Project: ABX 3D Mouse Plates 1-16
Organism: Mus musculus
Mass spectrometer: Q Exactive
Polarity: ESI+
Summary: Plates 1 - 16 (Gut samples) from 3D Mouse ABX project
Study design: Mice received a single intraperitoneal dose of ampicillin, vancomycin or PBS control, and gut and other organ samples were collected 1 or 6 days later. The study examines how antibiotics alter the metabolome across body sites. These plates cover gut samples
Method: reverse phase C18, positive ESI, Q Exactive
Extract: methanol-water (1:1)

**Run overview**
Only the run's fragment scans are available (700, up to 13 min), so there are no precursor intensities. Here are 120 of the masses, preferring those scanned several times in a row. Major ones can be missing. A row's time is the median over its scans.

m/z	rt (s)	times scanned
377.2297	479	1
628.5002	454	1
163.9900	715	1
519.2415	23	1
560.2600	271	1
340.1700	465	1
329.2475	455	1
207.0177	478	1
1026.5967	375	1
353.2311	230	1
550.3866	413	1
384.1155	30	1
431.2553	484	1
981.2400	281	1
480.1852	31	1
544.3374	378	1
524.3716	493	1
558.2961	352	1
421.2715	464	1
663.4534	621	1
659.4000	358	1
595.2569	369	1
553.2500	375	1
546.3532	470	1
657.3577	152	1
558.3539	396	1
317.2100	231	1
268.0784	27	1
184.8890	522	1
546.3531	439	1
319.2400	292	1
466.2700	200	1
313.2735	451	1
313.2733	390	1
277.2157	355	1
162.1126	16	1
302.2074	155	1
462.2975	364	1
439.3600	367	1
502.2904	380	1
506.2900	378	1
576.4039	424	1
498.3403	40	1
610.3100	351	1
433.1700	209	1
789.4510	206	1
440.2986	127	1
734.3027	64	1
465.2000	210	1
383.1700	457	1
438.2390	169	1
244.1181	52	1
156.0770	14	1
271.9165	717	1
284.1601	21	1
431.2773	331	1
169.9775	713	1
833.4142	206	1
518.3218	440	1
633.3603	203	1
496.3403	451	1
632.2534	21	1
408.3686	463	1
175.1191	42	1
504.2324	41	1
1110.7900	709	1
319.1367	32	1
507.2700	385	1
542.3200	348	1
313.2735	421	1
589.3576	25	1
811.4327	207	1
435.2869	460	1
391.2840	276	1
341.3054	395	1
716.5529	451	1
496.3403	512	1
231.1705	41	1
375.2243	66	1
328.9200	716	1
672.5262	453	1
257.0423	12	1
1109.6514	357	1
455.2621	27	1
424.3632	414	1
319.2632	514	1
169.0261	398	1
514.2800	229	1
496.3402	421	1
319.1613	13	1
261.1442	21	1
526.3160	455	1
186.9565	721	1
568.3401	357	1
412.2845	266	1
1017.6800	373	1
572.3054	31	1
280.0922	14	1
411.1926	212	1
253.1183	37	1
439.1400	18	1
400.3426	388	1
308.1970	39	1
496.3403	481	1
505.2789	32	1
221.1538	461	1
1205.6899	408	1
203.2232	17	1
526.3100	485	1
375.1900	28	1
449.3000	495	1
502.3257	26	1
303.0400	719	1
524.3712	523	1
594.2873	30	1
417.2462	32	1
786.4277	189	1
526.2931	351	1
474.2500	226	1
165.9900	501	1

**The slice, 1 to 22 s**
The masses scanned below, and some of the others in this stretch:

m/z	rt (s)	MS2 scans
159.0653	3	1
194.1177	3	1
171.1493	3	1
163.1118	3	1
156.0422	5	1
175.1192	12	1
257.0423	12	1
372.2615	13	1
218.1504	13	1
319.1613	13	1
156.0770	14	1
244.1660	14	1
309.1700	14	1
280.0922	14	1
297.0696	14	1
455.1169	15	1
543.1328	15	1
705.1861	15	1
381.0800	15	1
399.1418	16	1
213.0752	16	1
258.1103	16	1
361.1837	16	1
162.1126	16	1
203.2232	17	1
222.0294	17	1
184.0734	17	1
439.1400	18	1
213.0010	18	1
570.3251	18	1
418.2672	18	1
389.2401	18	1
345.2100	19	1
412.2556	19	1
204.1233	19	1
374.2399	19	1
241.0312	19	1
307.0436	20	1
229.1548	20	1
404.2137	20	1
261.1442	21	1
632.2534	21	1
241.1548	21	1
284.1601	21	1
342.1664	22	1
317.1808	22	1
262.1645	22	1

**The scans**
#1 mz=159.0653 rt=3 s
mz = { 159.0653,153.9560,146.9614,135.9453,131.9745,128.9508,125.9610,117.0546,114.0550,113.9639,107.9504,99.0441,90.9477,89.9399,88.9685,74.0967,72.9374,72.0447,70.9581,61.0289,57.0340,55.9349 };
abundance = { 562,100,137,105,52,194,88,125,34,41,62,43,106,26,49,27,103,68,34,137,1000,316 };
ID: Tentative composition C7H11O4+. Possibly formed in the source. (p = 0.74).
Fragment ions:
  m/z 57.0340 C3H5O+
  m/z 61.0289 C2H5O2+ loss of C5H6O2
  m/z 99.0441 C5H7O2+ loss of C2H4O2
  m/z 117.0546 C5H9O3+ loss of C2H2O
  m/z 159.0653 precursor

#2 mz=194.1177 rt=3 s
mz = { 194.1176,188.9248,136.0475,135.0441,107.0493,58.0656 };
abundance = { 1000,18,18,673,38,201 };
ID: [M]+ of C11H16NO2; best candidate, uncertain: (4-carboxyphenyl)methyl-trimethylazanium, C[N+](C)(C)Cc1ccc(C(=O)O)cc1. (p = 0.58).
Fragment ions:
  m/z 58.0656 C3H8N+
  m/z 107.0493 C7H7O+ loss of C4H9NO
  m/z 135.0441 C8H7O2+ loss of C3H9N
  m/z 194.1176 precursor
Structure candidates for C11H16NO2 [M]+, most likely first:
  (4-carboxyphenyl)methyl-trimethylazanium, C[N+](C)(C)Cc1ccc(C(=O)O)cc1 58%
  (3-carboxyphenyl)methyl-trimethylazanium, C[N+](C)(C)Cc1cccc(C(=O)O)c1 6%
  other 36%

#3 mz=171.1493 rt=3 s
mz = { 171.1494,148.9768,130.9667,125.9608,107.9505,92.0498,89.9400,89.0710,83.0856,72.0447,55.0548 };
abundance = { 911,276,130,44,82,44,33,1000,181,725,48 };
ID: Likely formula C9H18N2O ([M+H]+, ion C9H19N2O+). (p = 0.88).
Fragment ions:
  m/z 55.0548 C4H7+
  m/z 72.0447 C3H6NO+ loss of C6H13N
  m/z 83.0856 C6H11+ loss of C3H8N2O
  m/z 89.0710 C3H9N2O+ loss of C6H10
  m/z 92.0498 C6H6N+
  m/z 171.1494 precursor
Structure candidates for C9H18N2O [M+H]+, most likely first:
  3-Cyclohexyl-1,1-dimethylurea, CN(C)C(=O)NC1CCCCC1 25%
  other 75%

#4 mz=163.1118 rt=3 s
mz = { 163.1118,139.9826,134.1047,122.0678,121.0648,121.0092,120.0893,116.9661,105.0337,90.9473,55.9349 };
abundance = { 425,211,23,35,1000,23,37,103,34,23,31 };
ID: Likely formula C11H14O ([M+H]+, ion C11H15O+). (p = 0.90).
Fragment ions:
  m/z 121.0648 C8H9O+ loss of C3H6
  m/z 163.1118 precursor
Structure candidates for C11H14O [M+H]+, most likely first:
  4'-Isopropylacetophenone, CC(=O)c1ccc(C(C)C)cc1 44%
  other 56%

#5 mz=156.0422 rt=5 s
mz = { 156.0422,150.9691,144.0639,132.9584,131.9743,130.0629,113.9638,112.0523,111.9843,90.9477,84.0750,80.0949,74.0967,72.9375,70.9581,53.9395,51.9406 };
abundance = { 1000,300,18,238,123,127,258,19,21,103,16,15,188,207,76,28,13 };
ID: Reads as inorganic or metal-containing ion. This scan alone may not settle the call. (p = 0.78)

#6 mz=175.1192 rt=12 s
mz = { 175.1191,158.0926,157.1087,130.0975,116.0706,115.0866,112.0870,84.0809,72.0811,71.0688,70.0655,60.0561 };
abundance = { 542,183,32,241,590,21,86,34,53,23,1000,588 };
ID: Arginine, C6H14N4O2, [M+H]+, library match (level 2). SMILES N=C(N)NCCCC(N)C(=O)O. Compound class: Carboxylic acids and derivatives.
Fragment ions:
  m/z 70.0655 C4H8N+
  m/z 72.0811 C4H10N+
  m/z 112.0870 C5H10N3+ loss of CH5NO2
  m/z 115.0866 C5H11N2O+ loss of CH4N2O
  m/z 116.0706 C5H10NO2+ (*CCCC(N)C(=O)O)
  m/z 130.0975 C5H12N3O+ loss of CH3NO
  m/z 157.1087 C6H13N4O+ loss of H2O
  m/z 158.0926 C6H12N3O2+ loss of NH3
  m/z 175.1191 precursor

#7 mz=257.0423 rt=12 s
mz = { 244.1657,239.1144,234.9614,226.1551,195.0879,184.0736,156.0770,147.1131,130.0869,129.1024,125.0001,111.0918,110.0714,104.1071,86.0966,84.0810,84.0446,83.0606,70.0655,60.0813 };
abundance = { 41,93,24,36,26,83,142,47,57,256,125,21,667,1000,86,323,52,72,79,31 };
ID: Losses from the precursor: C5H8O4 to 125.0001. By mass alone: 156.0770 C6H10N3O2+, 110.0714 C5H8N3+, 84.0446 C4H6NO+, 83.0606 C4H7N2+, 70.0655 C4H8N+. No confident formula. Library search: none.

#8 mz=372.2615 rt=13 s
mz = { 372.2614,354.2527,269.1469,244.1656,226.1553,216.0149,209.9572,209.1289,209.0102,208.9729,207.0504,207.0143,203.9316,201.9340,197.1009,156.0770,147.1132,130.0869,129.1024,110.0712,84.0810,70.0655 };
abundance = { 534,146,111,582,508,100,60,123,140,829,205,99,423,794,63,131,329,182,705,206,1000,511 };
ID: By mass alone: 156.0770 C6H10N3O2+, 147.1132 C6H15N2O2+, 130.0869 C6H12NO2+, 129.1024 C6H13N2O+, 110.0712 C5H8N3+, 84.0810 C5H10N+, 70.0655 C4H8N+. No confident formula. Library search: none.

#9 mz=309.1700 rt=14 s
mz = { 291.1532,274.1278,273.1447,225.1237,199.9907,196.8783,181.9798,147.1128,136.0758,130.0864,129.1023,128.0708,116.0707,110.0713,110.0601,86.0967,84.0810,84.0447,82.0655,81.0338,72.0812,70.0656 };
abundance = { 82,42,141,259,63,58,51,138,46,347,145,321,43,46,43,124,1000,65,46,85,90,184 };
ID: By mass alone: 147.1128 C6H15N2O2+, 130.0864 C6H12NO2+, 129.1023 C6H13N2O+, 128.0708 C6H10NO2+, 86.0967 C5H12N+, 84.0810 C5H10N+, 84.0447 C4H6NO+, 81.0338 C5H5O+, 72.0812 C4H10N+, 70.0656 C4H8N+. No confident formula. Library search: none.

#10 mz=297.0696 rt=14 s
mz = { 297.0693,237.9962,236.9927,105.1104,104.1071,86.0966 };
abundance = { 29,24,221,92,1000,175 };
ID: [M+K]+ of C8H20NO6P, probably Glycero-3-phosphocholine, C[N+](C)(C)CCOP(=O)([O-])OCC(O)CO. (p = 0.84) Class: Glycerophospholipids. What was isolated is the M+1 isotope of that ion.

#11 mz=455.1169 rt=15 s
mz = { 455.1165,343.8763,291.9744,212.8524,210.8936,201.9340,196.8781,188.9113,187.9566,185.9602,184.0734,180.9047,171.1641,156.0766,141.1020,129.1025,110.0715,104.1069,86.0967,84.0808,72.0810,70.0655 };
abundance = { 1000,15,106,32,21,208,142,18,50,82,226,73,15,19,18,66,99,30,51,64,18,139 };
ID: By mass alone: 156.0766 C6H10N3O2+, 141.1020 C7H13N2O+, 129.1025 C6H13N2O+, 110.0715 C5H8N3+, 104.1069 C5H14NO+, 86.0967 C5H12N+, 84.0808 C5H10N+, 72.0810 C4H10N+, 70.0655 C4H8N+. No confident formula. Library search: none.

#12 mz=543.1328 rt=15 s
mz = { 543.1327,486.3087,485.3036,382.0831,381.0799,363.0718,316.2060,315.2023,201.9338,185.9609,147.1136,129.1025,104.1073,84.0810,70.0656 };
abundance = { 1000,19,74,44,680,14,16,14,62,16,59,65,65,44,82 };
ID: Losses from the precursor: C6H10O5 to 381.0799. By mass alone: 147.1136 C6H15N2O2+, 129.1025 C6H13N2O+, 104.1073 C5H14NO+, 84.0810 C5H10N+, 70.0656 C4H8N+. No confident formula. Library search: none.

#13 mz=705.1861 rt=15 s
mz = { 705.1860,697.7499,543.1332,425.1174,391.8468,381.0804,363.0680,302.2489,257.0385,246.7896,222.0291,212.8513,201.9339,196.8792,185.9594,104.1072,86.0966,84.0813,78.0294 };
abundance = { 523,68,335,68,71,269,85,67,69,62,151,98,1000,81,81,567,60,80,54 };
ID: Ion formula C27H38NaO20+; adduct and structure open. This scan alone may not settle the call. Some main peaks are unassigned, so the spectrum may be mixed.

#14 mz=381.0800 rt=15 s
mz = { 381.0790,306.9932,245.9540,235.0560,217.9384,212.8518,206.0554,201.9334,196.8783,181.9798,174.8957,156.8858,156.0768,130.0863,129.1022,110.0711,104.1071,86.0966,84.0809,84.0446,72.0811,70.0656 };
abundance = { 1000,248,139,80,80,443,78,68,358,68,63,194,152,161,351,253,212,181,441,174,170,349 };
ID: By mass alone: 156.0768 C6H10N3O2+, 130.0863 C6H12NO2+, 129.1022 C6H13N2O+, 110.0711 C5H8N3+, 104.1071 C5H14NO+, 86.0966 C5H12N+, 84.0809 C5H10N+, 84.0446 C4H6NO+, 72.0811 C4H10N+, 70.0656 C4H8N+. No confident formula. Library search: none.

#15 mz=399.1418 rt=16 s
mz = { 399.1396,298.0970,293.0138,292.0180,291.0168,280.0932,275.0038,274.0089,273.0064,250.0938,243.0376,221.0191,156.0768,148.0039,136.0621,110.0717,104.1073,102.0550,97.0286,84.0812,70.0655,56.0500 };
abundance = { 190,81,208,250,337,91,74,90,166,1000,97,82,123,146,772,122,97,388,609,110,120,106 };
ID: By mass alone: 156.0768 C6H10N3O2+, 136.0621 C5H6N5+, 110.0717 C5H8N3+, 104.1073 C5H14NO+, 102.0550 C4H8NO2+, 97.0286 C5H5O2+, 84.0812 C5H10N+, 70.0655 C4H8N+, 56.0500 C3H6N+. Ranked ion formulas (unconfirmed): C18H19N6O5+, score 0.13. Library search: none.

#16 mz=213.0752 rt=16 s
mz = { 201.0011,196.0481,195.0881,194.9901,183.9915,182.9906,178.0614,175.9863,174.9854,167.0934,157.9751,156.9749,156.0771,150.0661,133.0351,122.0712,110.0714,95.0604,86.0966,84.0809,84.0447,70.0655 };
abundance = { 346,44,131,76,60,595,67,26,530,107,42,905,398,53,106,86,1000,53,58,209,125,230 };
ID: Appears at about the same time as scan 6, and together they fit one molecule, C6H14N4O2, as [M+H]+ there and [M+K]+ here. So this ion is probably C6H14KN4O2+.

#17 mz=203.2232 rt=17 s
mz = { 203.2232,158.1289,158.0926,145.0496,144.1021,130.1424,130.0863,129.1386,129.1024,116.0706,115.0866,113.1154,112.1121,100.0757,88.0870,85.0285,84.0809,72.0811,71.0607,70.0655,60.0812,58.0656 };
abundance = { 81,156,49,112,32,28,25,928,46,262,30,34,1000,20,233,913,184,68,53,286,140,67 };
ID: Best structure, with high confidence: Spermine, NCCCNCCCCNCCCN (C10H26N4, [M+H]+). Some main peaks are unassigned, so the spectrum may be mixed.

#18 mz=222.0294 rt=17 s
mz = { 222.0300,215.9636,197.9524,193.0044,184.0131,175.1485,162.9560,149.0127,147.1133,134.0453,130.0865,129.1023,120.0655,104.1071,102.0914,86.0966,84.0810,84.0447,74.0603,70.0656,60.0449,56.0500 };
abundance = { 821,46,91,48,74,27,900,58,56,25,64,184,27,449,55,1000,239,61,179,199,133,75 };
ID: [M+K]+ of C5H14NO4P, probably Phosphocholine, C[N+](C)(C)CCOP(=O)([O-])O. This scan alone may not settle the call. (p = 0.89).
Fragment ions:
  m/z 56.0500 C3H6N+
  m/z 60.0449 C2H6NO+
  m/z 70.0656 C4H8N+
  m/z 74.0603 C3H8NO+
  m/z 84.0447 C4H6NO+
  m/z 84.0810 C5H10N+
  m/z 86.0966 C5H12N+
  m/z 102.0914 C5H12NO+
  m/z 104.1071 C5H14NO+ choline
  m/z 162.9560 C2H5KO4P+ loss of C3H9N
  m/z 222.0300 precursor
Structure candidates for C5H14NO4P [M+K]+, most likely first:
  Phosphocholine, C[N+](C)(C)CCOP(=O)([O-])O 89%
  other 11%

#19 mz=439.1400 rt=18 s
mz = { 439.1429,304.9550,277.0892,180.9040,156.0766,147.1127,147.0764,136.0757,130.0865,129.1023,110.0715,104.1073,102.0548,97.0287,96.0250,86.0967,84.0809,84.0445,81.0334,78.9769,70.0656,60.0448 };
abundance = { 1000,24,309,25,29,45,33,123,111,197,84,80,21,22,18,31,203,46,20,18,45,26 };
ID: Ranked ion formulas (unconfirmed): C25H19N4O4+, score 0.54. Top candidate: [M+H]+ of C25H18N4O4. If C25H19N4O4+: assigned ions: 136.0757 C8H10NO+, 110.0715 C5H8N3+, 102.0548 C4H8NO2+, 97.0287 C5H5O2+, 84.0445 C4H6NO+, 81.0334 C5H5O+, 70.0656 C4H8N+, 60.0448 C2H6NO+. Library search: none.

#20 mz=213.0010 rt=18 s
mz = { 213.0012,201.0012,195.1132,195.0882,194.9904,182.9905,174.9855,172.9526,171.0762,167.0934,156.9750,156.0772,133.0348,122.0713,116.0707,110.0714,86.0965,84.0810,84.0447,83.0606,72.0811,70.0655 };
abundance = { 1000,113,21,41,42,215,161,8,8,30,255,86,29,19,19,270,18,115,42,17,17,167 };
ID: Losses from the precursor: H2O to 194.9904, CH2O to 182.9905, HPO3 to 133.0348. No confident formula. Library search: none.

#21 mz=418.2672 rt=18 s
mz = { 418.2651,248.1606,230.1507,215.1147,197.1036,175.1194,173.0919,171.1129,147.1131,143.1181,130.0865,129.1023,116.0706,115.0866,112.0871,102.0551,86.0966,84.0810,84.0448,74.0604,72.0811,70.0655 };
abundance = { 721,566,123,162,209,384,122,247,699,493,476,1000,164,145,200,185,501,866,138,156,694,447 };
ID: Tentative composition C18H36N5O6+. (p = 0.59).
Fragment ions:
  m/z 70.0655 C4H8N+
  m/z 72.0811 C4H10N+
  m/z 74.0604 C3H8NO+
  m/z 84.0448 C4H6NO+
  m/z 84.0810 C5H10N+
  m/z 86.0966 C5H12N+
  m/z 102.0551 C4H8NO2+
  m/z 112.0871 C5H10N3+
  m/z 115.0866 C5H11N2O+
  m/z 116.0706 C5H10NO2+
  m/z 129.1023 C6H13N2O+
  m/z 130.0865 C6H12NO2+
  m/z 143.1181 C7H15N2O+
  m/z 147.1131 C6H15N2O2+
  m/z 171.1129 C8H15N2O2+
  m/z 173.0919 C7H13N2O3+
  m/z 175.1194 C6H15N4O2+
  m/z 197.1036 C8H13N4O2+
  m/z 215.1147 C8H15N4O3+
  m/z 230.1507 C10H20N3O3+
  m/z 248.1606 C10H22N3O4+
  m/z 418.2651 precursor

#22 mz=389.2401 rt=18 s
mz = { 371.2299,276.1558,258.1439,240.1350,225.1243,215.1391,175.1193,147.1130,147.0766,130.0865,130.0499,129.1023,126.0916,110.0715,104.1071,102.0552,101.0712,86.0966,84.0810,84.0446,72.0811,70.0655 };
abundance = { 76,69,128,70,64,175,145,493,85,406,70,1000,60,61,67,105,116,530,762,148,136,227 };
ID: Tentatively glutamylleucyllysine, CC(C)CC(NC(=O)C(N)CCC(=O)O)C(=O)NC(CCCCN)C(=O)O or a related isomer (C17H32N4O6, [M+H]+). (p = 0.52). Class: Polypeptides.
Fragment ions:
  m/z 70.0655 C4H8N+
  m/z 72.0811 C4H10N+
  m/z 84.0446 C4H6NO+
  m/z 84.0810 C5H10N+
  m/z 86.0966 C5H12N+
  m/z 101.0712 C4H9N2O+
  m/z 102.0552 C4H8NO2+
  m/z 104.1071 C5H14NO+
  m/z 110.0715 C5H8N3+
  m/z 126.0916 C7H12NO+
  m/z 129.1023 C6H13N2O+
  m/z 130.0499 C5H8NO3+
  m/z 130.0865 C6H12NO2+
  m/z 147.0766 C5H11N2O3+
  m/z 147.1130 C6H15N2O2+
  m/z 175.1193 C6H15N4O2+
  m/z 215.1391 C10H19N2O3+
  m/z 225.1243 C11H17N2O3+
  m/z 240.1350 C11H18N3O3+
  m/z 276.1558 C11H22N3O5+
  m/z 371.2299 C17H31N4O5+ loss of H2O
Structure candidates for C17H32N4O6 [M+H]+, most likely first:
  glutamylleucyllysine, CC(C)CC(NC(=O)C(N)CCC(=O)O)C(=O)NC(CCCCN)C(=O)O 21%
  leucylglutamyllysine, CC(C)CC(N)C(=O)NC(CCC(=O)O)C(=O)NC(CCCCN)C(=O)O 9%
  glutamylisoleucyllysine, CCC(C)C(NC(=O)C(N)CCC(=O)O)C(=O)NC(CCCCN)C(=O)O 6%
  IEK, CCC(C)C(N)C(=O)NC(CCC(=O)O)C(=O)NC(CCCCN)C(=O)O 4%
  other 60%

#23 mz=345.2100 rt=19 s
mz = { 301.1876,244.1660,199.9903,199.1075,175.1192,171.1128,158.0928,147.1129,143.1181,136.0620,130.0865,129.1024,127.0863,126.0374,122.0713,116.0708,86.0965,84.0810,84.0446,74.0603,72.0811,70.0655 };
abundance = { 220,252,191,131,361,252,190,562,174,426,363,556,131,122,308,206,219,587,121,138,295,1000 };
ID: By mass alone: 147.1129 C6H15N2O2+, 143.1181 C7H15N2O+, 136.0620 C5H6N5+, 130.0865 C6H12NO2+, 129.1024 C6H13N2O+, 127.0863 C6H11N2O+, 122.0713 C6H8N3+, 116.0708 C5H10NO2+, 86.0965 C5H12N+, 84.0810 C5H10N+, 84.0446 C4H6NO+, 74.0603 C3H8NO+, 72.0811 C4H10N+, 70.0655 C4H8N+. No confident formula. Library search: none.

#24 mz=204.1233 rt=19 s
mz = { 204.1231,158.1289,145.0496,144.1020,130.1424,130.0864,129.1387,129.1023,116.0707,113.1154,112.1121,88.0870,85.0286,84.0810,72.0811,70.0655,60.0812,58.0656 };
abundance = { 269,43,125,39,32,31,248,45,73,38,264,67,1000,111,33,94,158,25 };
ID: Tentatively Acetylcarnitine, CC(=O)OC(CC(=O)O)C[N+](C)(C)C or a related isomer (C9H18NO4, [M]+). (p = 0.68).
Fragment ions:
  m/z 60.0812 C3H10N+
  m/z 70.0655 C4H8N+
  m/z 84.0810 C5H10N+
  m/z 85.0286 C4H5O2+
  m/z 112.1121 C7H14N+ loss of C2H4O4
  m/z 116.0707 C5H10NO2+ loss of C4H8O2
  m/z 145.0496 C6H9O4+ loss of C3H9N
  m/z 204.1231 precursor

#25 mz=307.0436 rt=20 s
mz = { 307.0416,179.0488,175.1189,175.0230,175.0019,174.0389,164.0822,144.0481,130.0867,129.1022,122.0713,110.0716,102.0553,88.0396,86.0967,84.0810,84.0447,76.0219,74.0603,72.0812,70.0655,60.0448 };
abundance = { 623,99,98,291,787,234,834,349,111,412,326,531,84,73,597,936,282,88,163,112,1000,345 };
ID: Losses from the precursor: C5H8O4 to 175.0019. By mass alone: 130.0867 C6H12NO2+, 122.0713 C6H8N3+, 110.0716 C5H8N3+, 102.0553 C4H8NO2+, 88.0396 C3H6NO2+, 86.0967 C5H12N+, 84.0810 C5H10N+, 84.0447 C4H6NO+, 74.0603 C3H8NO+, 72.0812 C4H10N+, 70.0655 C4H8N+, 60.0448 C2H6NO+. Ranked ion formulas (unconfirmed): C8H12N4O7P+, score 0.31. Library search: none.

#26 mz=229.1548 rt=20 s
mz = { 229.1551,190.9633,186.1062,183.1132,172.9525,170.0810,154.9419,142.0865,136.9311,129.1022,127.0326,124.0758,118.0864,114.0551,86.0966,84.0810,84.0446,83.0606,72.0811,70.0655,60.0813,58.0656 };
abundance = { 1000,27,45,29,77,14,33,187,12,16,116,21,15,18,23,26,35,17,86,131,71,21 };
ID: [M]+ of C11H21N2O3; best candidate, uncertain: Tmap, CC(C(=O)N1CCCC1C(=O)[O-])[N+](C)(C)C. (p = 0.67). Class: Carboxylic acids and derivatives. This scan alone may not settle the call.
Fragment ions:
  m/z 58.0656 C3H8N+
  m/z 60.0813 C3H10N+
  m/z 70.0655 C4H8N+
  m/z 72.0811 C4H10N+
  m/z 83.0606 C4H7N2+
  m/z 84.0446 C4H6NO+
  m/z 84.0810 C5H10N+
  m/z 86.0966 C5H12N+
  m/z 114.0551 C5H8NO2+
  m/z 118.0864 C5H12NO2+
  m/z 124.0758 C7H10NO+
  m/z 129.1022 C6H13N2O+
  m/z 142.0865 C7H12NO2+ loss of C4H9NO
  m/z 170.0810 C8H12NO3+ loss of C3H9N
  m/z 183.1132 C9H15N2O2+ loss of C2H6O
  m/z 229.1551 precursor
Structure candidates for C11H20N2O3 [M]+, most likely first:
  Tmap, CC(C(=O)N1CCCC1C(=O)[O-])[N+](C)(C)C 67%
  other 33%

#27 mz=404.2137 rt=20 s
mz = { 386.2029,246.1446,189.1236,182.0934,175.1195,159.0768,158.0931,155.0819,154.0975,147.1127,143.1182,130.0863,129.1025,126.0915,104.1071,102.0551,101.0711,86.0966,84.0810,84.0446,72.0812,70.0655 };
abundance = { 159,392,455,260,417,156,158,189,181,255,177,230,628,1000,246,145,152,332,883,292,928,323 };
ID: Tentative composition C16H30N5O7+. This scan alone may not settle the call. (p = 0.77).
Fragment ions:
  m/z 70.0655 C4H8N+
  m/z 72.0812 C4H10N+
  m/z 84.0446 C4H6NO+
  m/z 84.0810 C5H10N+
  m/z 86.0966 C5H12N+
  m/z 101.0711 C4H9N2O+
  m/z 102.0551 C4H8NO2+
  m/z 104.1071 C5H14NO+
  m/z 126.0915 C7H12NO+
  m/z 129.1025 C6H13N2O+
  m/z 130.0863 C6H12NO2+
  m/z 143.1182 C7H15N2O+
  m/z 147.1127 C6H15N2O2+
  m/z 154.0975 C7H12N3O+
  m/z 155.0819 C7H11N2O2+
  m/z 158.0931 C6H12N3O2+
  m/z 159.0768 C6H11N2O3+
  m/z 175.1195 C6H15N4O2+
  m/z 182.0934 C8H12N3O2+
  m/z 189.1236 C8H17N2O3+
  m/z 246.1446 C10H20N3O4+
  m/z 386.2029 C16H28N5O6+ loss of H2O
Structure candidates for C16H29N5O7 [M+H]+, most likely first:
  CC(NC(=O)C(N)C(C)C)C(=O)NC(CCC(N)=O)C(=O)NC(CO)C(=O)O 9%
  CC(NC(=O)C(N)CCC(N)=O)C(=O)NC(C(=O)NC(CO)C(=O)O)C(C)C (in silico) 4%
  other 87%

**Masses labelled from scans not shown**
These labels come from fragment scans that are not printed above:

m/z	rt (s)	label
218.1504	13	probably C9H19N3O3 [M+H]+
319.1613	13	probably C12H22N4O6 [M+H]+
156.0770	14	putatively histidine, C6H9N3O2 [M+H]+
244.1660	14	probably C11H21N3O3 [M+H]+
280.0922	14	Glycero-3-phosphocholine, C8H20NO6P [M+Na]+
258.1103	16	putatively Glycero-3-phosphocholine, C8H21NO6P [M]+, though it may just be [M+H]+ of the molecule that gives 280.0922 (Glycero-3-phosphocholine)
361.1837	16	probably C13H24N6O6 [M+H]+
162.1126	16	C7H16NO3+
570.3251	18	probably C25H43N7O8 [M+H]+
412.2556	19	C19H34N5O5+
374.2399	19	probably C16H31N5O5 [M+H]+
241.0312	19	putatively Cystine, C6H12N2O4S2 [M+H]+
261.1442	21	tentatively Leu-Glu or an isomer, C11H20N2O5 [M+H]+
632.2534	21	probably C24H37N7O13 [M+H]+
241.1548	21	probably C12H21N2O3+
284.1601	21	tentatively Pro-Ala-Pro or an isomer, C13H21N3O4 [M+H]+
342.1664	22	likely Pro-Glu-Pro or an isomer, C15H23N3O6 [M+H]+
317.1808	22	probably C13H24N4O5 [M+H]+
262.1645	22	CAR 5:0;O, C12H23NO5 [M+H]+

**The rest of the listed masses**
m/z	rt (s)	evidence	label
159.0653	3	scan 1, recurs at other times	tentatively C7H11O4+ (perhaps background, or a peak's tail)
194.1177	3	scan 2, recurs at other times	tentatively (4-carboxyphenyl)methyl-trimethylazanium, C11H16NO2 [M]+, usually a lab contaminant (perhaps background, or a peak's tail)
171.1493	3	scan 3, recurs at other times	probably C9H18N2O [M+H]+ (perhaps background, or a peak's tail)
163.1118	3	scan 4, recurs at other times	probably C11H14O [M+H]+ (perhaps background, or a peak's tail)
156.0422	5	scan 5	probably an inorganic or metal-containing ion
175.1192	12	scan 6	putatively Arginine, C6H14N4O2 [M+H]+
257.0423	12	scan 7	unassigned
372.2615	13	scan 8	unassigned
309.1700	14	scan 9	unassigned
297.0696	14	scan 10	perhaps an isotope peak of C8H20KNO6P+
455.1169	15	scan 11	unassigned
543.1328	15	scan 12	unassigned
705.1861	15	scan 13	probably C27H38NaO20+ (the spectrum may be mixed)
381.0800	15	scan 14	unassigned
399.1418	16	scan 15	unassigned
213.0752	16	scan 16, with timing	probably [M+K]+ of the molecule that gives 175.1192 (putatively Arginine)
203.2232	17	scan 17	likely Spermine, C10H26N4 [M+H]+ (the spectrum may be mixed)
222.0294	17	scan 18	likely Phosphocholine, C5H14NO4P [M+K]+
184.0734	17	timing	probably [M+H]+ of the molecule that gives 222.0294 (likely Phosphocholine)
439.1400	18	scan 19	unassigned
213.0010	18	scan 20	unassigned
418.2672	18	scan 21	tentatively C18H36N5O6+
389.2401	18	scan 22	tentatively glutamylleucyllysine or an isomer, C17H32N4O6 [M+H]+
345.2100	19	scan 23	unassigned
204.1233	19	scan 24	tentatively Acetylcarnitine or an isomer, C9H18NO4 [M]+
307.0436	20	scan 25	unassigned
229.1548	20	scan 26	tentatively Tmap, C11H21N2O3 [M]+
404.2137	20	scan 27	tentatively C16H30N5O7+

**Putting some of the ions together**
- At 12 s, 2 masses probably come from one molecule, putatively Arginine (C6H14N4O2): 175.1192 [M+H]+ and 213.0752 [M+K]+.
- At 17 s, 2 masses probably come from one molecule, likely Phosphocholine (C5H14NO4P): 222.0294 [M+K]+ and 184.0734 [M+H]+.